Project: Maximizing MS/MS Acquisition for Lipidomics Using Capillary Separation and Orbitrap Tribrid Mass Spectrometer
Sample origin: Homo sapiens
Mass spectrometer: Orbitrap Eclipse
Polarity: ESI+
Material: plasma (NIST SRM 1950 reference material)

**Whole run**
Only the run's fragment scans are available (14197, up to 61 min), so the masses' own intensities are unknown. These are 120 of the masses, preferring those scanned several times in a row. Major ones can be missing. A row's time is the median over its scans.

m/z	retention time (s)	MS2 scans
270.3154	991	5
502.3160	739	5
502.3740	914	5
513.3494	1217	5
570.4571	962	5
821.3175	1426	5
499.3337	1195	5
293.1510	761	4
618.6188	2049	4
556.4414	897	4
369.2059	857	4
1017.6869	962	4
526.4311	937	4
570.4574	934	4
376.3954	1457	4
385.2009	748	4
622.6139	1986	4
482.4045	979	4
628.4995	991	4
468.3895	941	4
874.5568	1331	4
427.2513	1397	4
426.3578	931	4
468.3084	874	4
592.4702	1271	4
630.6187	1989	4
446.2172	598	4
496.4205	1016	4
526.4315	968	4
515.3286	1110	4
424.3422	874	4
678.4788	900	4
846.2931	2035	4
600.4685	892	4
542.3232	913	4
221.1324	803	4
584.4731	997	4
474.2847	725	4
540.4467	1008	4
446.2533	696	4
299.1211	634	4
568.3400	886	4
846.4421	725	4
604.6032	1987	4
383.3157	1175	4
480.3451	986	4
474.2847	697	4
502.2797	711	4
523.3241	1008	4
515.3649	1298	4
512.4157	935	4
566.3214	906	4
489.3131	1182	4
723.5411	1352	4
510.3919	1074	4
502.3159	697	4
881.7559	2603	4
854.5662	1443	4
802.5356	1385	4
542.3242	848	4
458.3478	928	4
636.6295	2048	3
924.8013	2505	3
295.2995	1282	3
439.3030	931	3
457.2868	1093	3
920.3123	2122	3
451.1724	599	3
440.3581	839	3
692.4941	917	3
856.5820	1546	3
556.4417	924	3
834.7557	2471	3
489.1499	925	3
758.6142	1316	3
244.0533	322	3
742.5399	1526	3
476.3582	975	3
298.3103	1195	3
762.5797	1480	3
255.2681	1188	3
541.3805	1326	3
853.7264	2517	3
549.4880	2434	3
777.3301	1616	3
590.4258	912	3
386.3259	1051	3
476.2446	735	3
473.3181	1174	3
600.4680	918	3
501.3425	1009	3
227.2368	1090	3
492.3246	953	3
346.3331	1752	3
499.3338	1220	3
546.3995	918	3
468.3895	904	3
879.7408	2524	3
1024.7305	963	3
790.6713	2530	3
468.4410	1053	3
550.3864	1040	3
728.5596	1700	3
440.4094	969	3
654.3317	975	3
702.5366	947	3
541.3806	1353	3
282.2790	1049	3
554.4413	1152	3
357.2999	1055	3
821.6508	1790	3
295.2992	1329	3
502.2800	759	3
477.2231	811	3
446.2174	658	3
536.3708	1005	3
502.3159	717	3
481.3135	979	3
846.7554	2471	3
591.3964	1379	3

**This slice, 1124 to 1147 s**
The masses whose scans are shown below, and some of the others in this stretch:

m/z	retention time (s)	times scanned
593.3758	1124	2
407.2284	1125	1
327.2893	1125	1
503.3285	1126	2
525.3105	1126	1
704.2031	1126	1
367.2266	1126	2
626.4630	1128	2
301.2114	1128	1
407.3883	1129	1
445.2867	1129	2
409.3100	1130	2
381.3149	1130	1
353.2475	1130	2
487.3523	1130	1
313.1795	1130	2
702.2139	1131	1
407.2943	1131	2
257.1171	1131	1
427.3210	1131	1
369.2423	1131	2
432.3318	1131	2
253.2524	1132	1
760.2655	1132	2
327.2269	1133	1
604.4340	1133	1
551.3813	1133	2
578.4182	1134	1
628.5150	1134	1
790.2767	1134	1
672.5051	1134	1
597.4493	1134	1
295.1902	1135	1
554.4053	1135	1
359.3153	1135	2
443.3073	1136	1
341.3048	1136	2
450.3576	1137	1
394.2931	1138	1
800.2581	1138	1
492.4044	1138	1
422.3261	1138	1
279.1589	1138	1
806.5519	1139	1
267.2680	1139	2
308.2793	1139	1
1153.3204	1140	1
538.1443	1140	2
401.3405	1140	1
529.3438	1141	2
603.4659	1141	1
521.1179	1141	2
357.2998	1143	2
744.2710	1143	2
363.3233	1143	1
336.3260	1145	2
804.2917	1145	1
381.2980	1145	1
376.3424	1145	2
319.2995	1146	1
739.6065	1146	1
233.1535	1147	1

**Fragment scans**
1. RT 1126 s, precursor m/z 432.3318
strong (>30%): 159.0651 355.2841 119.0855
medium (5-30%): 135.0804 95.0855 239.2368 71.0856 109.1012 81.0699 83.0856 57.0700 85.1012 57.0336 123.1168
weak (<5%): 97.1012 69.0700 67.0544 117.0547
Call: Ion formula probably C23H46NO6+.
Fragment ions:
355.2841: C21H39O4+
239.2368: C16H31O+
159.0651: C7H11O4+
135.0804: C9H11O+
123.1168: C9H15+
119.0855: C9H11+
109.1012: C8H13+
97.1012: C7H13+
95.0855: C7H11+
85.1012: C6H13+
83.0856: C6H11+
81.0699: C6H9+
71.0856: C5H11+
57.0700: C4H9+
57.0336: C3H5O+

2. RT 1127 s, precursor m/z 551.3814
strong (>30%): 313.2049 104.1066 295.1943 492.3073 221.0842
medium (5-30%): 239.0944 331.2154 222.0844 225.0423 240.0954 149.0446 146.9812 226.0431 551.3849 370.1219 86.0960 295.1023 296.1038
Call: Precursor loses C3H9N to 492.3073. Low-mass fragments fit 104.1066 C5H14NO+, 86.0960 C5H12N+. Commonly read as 104.1066 (choline), though other structures fit. No formula scored well. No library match.

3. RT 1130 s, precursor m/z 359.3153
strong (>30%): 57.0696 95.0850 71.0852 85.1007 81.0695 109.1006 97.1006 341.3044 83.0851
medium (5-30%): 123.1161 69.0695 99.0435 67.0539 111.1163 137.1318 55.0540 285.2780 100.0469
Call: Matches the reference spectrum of MG 18:0: C21H42O4, ion [M+H]+. The spectrum gives chain length, not branching or attachment site. Compound class: monoacylglycerol.
Fragment ions:
341.3044: C21H41O3+
137.1318: C10H17+
123.1161: C9H15+
111.1163: C8H15+
109.1006: C8H13+
97.1006: C7H13+
95.0850: C7H11+
85.1007: C6H13+
83.0851: C6H11+
81.0695: C6H9+
71.0852: C5H11+
69.0695: C5H9+
67.0539: C5H7+
57.0696: C4H9+
55.0540: C4H7+

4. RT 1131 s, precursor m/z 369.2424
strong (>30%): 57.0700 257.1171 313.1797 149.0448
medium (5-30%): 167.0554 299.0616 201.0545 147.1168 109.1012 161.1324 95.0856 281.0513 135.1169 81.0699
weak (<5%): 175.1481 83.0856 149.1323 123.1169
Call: Ion formula probably C24H33O3+.
Fragment ions:
313.1797: C20H25O3+
257.1171: C16H17O3+
201.0545: C12H9O3+
175.1481: C13H19+
161.1324: C12H17+
149.1323: C11H17+
147.1168: C11H15+
135.1169: C10H15+
123.1169: C9H15+
109.1012: C8H13+
95.0856: C7H11+
83.0856: C6H11+
81.0699: C6H9+
57.0700: C4H9+

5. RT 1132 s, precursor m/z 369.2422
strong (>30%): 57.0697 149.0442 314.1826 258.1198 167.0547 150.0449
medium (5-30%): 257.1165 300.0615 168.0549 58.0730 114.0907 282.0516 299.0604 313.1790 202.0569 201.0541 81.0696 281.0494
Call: Precursor loses C4H8 to 313.1790. Low-mass fragments fit 168.0549 C10H6N3+, 149.0442 C5H9O5+, 114.0907 C6H12NO+, 81.0696 C6H9+, 57.0697 C4H9+. No formula scored well. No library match.

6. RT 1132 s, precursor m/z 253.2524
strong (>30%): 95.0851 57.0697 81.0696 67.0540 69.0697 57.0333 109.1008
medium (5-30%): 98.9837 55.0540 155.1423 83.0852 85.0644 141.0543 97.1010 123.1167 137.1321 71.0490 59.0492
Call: The ion is C17H33O+.
Fragment ions:
155.1423: C10H19O+
137.1321: C10H17+
123.1167: C9H15+
109.1008: C8H13+
97.1010: C7H13+
95.0851: C7H11+
85.0644: C5H9O+
83.0852: C6H11+
81.0696: C6H9+
71.0490: C4H7O+
69.0697: C5H9+
67.0540: C5H7+
59.0492: C3H7O+
57.0697: C4H9+
57.0333: C3H5O+
55.0540: C4H7+

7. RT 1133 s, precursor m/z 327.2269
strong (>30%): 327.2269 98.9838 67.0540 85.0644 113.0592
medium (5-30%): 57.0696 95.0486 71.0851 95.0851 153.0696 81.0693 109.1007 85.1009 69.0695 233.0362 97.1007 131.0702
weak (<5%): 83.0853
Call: Low-mass fragments fit 131.0702 C6H11O3+, 113.0592 C6H9O2+, 109.1007 C8H13+, 97.1007 C7H13+, 95.0851 C7H11+, 95.0486 C6H7O+, 85.1009 C6H13+, 85.0644 C5H9O+, 83.0853 C6H11+, 81.0693 C6H9+, 71.0851 C5H11+, 69.0695 C5H9+, 67.0540 C5H7+, 57.0696 C4H9+. No formula scored well. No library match.

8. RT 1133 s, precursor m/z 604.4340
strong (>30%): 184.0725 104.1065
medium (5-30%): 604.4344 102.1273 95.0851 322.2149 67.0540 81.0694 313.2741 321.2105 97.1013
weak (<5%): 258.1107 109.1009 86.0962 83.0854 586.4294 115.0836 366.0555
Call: lysophosphatidylcholine; LPC 24:2; C32H62NO7P; [M+H]+.
Fragment ions:
604.4344: C32H63NO7P+ (precursor)
322.2149: C22H28NO+
258.1107: C15H16NO3+
184.0725: C5H15NO4P+
109.1009: C8H13+
104.1065: C5H14NO+
102.1273: C6H16N+
97.1013: C7H13+
95.0851: C7H11+
86.0962: C5H12N+
83.0854: C6H11+
81.0694: C6H9+
67.0540: C5H7+

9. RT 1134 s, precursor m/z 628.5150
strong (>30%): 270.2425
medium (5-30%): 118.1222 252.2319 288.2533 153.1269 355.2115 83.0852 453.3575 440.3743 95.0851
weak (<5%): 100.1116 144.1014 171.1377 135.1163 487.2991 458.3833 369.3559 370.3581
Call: Ion C36H70NO7+, likely [M+H]+ of C36H69NO7; structure open.
Chance of each structure for C36H69NO7 [M+H]+:
CCCCCCCC(O)CC(=O)OC(CCCCCCC)CC(=O)OC(CCCCCCC)CC(=O)NC(CO)CC(C)C (in silico) (16%)
none of these (84%)
Fragment ions:
453.3575: C27H49O5+
288.2533: C16H34NO3+
270.2425: C16H32NO2+
252.2319: C16H30NO+
153.1269: C10H17O+
144.1014: C7H14NO2+
118.1222: C6H16NO+
100.1116: C6H14N+
95.0851: C7H11+
83.0852: C6H11+

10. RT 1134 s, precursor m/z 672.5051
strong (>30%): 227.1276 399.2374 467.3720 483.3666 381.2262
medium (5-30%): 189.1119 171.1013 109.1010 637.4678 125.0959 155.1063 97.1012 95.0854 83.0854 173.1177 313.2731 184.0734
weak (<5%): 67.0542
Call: Ion formula probably C37H70NO9+.
Fragment ions:
637.4678: C37H65O8+
483.3666: C28H51O6+
467.3720: C28H51O5+
399.2374: C21H35O7+
313.2731: C19H37O3+
227.1276: C12H19O4+
189.1119: C9H17O4+
173.1177: C9H17O3+
171.1013: C9H15O3+
155.1063: C9H15O2+
125.0959: C8H13O+
109.1010: C8H13+
97.1012: C7H13+
95.0854: C7H11+
83.0854: C6H11+
67.0542: C5H7+

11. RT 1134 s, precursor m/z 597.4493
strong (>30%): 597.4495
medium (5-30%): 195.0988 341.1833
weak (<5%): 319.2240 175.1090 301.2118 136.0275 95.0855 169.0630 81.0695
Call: Low-mass fragments fit 95.0855 C7H11+, 81.0695 C6H9+. No formula scored well. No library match.

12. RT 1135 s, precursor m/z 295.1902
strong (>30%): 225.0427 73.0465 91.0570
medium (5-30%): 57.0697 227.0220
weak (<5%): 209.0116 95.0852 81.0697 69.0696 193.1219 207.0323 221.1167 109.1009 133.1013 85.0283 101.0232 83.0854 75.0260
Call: Likely siloxane background ion.

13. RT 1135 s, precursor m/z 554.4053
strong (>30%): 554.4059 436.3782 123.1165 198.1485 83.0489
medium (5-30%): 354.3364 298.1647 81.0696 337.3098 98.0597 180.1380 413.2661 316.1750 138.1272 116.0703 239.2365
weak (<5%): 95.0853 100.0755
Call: Ion C31H56NO7+, likely [M+H]+ of C31H55NO7; structure open.
Fragment ions:
554.4059: C31H56NO7+ (precursor)
436.3782: C27H50NO3+
354.3364: C22H44NO2+
337.3098: C22H41O2+
316.1750: C15H26NO6+
298.1647: C15H24NO5+
239.2365: C16H31O+
198.1485: C11H20NO2+
180.1380: C11H18NO+
138.1272: C9H16N+
123.1165: C9H15+
116.0703: C5H10NO2+
100.0755: C5H10NO+
98.0597: C5H8NO+
95.0853: C7H11+
83.0489: C5H7O+
81.0696: C6H9+

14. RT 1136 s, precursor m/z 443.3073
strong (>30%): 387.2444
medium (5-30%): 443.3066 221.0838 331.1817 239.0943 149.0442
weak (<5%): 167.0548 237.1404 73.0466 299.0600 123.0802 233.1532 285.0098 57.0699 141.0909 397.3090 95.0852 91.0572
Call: Precursor loses C4H8 to 387.2444. Low-mass fragments fit 149.0442 C5H9O5+. No formula scored well. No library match.

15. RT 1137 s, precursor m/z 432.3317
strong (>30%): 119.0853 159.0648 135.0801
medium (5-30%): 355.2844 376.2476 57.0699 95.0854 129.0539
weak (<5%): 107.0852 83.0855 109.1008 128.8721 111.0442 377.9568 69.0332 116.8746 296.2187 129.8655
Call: Ion formula probably C23H46NO6+.
Fragment ions:
355.2844: C21H39O4+
159.0648: C7H11O4+
135.0801: C9H11O+
129.0539: C6H9O3+
119.0853: C9H11+
109.1008: C8H13+
107.0852: C8H11+
95.0854: C7H11+
83.0855: C6H11+
57.0699: C4H9+

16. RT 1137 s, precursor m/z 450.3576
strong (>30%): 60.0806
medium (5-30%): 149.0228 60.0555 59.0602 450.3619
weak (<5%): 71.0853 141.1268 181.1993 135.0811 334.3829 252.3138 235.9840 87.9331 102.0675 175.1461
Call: Candidate ion formulas, none certain: C27H48NO4+, score 0.67. The first would be C27H47NO4 as [M+H]+. Assuming C27H48NO4+: peaks explained: 149.0228 C8H5O3+, 71.0853 C5H11+, 60.0806 C3H10N+. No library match.

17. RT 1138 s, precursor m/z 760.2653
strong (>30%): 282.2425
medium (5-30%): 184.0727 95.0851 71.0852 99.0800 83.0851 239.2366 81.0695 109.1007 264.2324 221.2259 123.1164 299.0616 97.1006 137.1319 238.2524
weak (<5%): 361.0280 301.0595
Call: Low-mass fragments fit 137.1319 C10H17+, 123.1164 C9H15+, 109.1007 C8H13+, 99.0800 C6H11O+, 97.1006 C7H13+, 95.0851 C7H11+, 83.0851 C6H11+, 81.0695 C6H9+, 71.0852 C5H11+. No formula scored well. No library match.

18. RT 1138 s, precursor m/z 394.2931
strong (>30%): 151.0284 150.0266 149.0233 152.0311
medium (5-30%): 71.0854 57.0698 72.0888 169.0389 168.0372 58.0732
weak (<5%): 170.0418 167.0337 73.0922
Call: Low-mass fragments fit 71.0854 C5H11+, 57.0698 C4H9+. No formula scored well. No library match.

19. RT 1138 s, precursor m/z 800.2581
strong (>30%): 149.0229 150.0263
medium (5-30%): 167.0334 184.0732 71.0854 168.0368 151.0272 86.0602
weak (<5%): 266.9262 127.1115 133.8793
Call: Low-mass fragments fit 86.0602 C4H8NO+, 71.0854 C5H11+. No formula scored well. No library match.

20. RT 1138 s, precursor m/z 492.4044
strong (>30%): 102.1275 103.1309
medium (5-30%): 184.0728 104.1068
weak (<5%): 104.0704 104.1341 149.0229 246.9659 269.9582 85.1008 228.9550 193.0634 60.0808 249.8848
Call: Low-mass fragments fit 104.1068 C5H14NO+, 102.1275 C6H16N+. No formula scored well. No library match.

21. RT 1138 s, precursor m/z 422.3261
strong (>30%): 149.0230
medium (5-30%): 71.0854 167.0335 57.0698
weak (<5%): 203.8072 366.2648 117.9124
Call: Ion C25H44NO4+, likely [M+NH4]+ of C25H40O4; structure open.
Fragment ions:
167.0335: C8H7O4+
149.0230: C8H5O3+
71.0854: C5H11+
57.0698: C4H9+

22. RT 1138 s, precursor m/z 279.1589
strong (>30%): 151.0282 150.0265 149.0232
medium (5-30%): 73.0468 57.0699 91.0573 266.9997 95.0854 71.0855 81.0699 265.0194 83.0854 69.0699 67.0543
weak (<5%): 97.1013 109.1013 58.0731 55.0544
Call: Ion C16H23O4+, likely [M+H]+ of C16H22O4; structure open. Much of the strong signal is not assigned to this ion.

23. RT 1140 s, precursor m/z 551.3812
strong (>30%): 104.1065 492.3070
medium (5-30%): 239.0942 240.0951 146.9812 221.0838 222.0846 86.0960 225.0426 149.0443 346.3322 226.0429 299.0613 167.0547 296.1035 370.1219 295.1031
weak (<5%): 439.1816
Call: Precursor loses C3H9N to 492.3070. Low-mass fragments fit 149.0443 C5H9O5+, 104.1065 C5H14NO+, 86.0960 C5H12N+. Commonly read as 104.1065 (choline), though other structures fit. No formula scored well. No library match.

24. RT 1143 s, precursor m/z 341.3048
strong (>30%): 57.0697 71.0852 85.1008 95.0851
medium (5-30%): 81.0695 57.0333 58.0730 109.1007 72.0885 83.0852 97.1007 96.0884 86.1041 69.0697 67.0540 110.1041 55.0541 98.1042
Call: This mass peaks at the same time as that of scan 3, and the two masses fit one molecule, C21H42O4, as [M+H]+ there and [M+H-H2O]+ here. A weak lead: MG 18:0, C21H42O4, [M+H-H2O]+.
Fragment ions:
109.1007: C8H13+
97.1007: C7H13+
95.0851: C7H11+
85.1008: C6H13+
83.0852: C6H11+
81.0695: C6H9+
71.0852: C5H11+
69.0697: C5H9+
67.0540: C5H7+
57.0697: C4H9+
57.0333: C3H5O+
55.0541: C4H7+

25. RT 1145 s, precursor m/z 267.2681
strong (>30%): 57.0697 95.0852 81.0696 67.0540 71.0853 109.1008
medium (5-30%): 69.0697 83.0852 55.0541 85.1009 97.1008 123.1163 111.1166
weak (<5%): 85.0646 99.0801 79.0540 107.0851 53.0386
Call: The ion is C18H35O+. Class: Fatty Acyls.
Fragment ions:
123.1163: C9H15+
111.1166: C8H15+
109.1008: C8H13+
97.1008: C7H13+
95.0852: C7H11+
85.1009: C6H13+
85.0646: C5H9O+
83.0852: C6H11+
81.0696: C6H9+
71.0853: C5H11+
69.0697: C5H9+
67.0540: C5H7+
57.0697: C4H9+
55.0541: C4H7+

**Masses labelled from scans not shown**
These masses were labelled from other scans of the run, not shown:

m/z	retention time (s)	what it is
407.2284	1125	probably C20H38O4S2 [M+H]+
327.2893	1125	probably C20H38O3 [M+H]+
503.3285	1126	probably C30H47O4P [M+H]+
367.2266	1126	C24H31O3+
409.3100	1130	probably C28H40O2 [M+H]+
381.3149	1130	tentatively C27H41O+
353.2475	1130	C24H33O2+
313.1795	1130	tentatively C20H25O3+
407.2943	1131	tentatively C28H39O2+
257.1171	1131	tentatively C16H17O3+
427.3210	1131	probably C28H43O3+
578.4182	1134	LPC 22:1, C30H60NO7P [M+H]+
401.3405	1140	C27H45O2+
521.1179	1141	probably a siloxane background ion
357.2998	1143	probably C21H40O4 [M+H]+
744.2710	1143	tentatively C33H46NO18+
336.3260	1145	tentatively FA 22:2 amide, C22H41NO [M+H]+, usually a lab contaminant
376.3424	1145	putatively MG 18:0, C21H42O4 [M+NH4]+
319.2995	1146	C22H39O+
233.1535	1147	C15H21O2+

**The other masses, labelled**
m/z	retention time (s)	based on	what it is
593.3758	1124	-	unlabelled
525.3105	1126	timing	probably [M+Na]+ of the molecule that gives 503.3285 (C30H47O4P)
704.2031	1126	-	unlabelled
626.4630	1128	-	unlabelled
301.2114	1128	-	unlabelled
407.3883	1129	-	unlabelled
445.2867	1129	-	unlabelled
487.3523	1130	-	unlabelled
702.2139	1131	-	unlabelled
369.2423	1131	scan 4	tentatively C24H33O3+
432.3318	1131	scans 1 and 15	tentatively C23H46NO6+
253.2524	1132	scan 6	C17H33O+
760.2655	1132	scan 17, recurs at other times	unlabelled (perhaps background, or a peak's tail)
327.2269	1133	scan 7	unlabelled
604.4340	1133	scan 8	LPC 24:2, C32H62NO7P [M+H]+
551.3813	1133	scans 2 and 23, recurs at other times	unlabelled (perhaps background, or a peak's tail)
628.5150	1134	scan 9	probably C36H69NO7 [M+H]+
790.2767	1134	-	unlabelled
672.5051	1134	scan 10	tentatively C37H70NO9+
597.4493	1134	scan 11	unlabelled
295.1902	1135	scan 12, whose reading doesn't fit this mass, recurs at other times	unlabelled (perhaps background, or a peak's tail)
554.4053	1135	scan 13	probably C31H55NO7 [M+H]+
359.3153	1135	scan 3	putatively MG 18:0, C21H42O4 [M+H]+
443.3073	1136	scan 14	unlabelled
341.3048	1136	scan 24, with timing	probably [M+H-H2O]+ of the molecule that gives 359.3153 (putatively MG 18:0)
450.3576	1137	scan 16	unlabelled
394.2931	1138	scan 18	unlabelled
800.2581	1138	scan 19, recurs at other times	unlabelled (perhaps background, or a peak's tail)
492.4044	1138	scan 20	unlabelled
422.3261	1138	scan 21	probably C25H40O4 [M+NH4]+
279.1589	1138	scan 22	probably C16H22O4 [M+H]+ (the spectrum may be mixed)
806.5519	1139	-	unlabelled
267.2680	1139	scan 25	C18H35O+
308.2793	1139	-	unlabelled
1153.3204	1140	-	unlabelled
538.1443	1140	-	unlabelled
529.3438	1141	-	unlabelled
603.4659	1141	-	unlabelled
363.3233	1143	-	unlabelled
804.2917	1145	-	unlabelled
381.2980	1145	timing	probably [M+Na]+ of the molecule that gives 376.3424 (putatively MG 18:0)
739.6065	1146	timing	probably [2M+Na]+ of the molecule that gives 376.3424 (putatively MG 18:0)

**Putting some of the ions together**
- At 1126 s, 2 masses probably come from one molecule, C30H47O4P: 503.3285 [M+H]+ and 525.3105 [M+Na]+.
- At 1135 s, 2 masses probably come from one molecule, putatively MG 18:0 (C21H42O4): 359.3153 [M+H]+ and 341.3048 [M+H-H2O]+.
- At 1145 s, 3 masses probably come from one molecule, putatively MG 18:0 (C21H42O4): 376.3424 [M+NH4]+, 381.2980 [M+Na]+ and 739.6065 [2M+Na]+.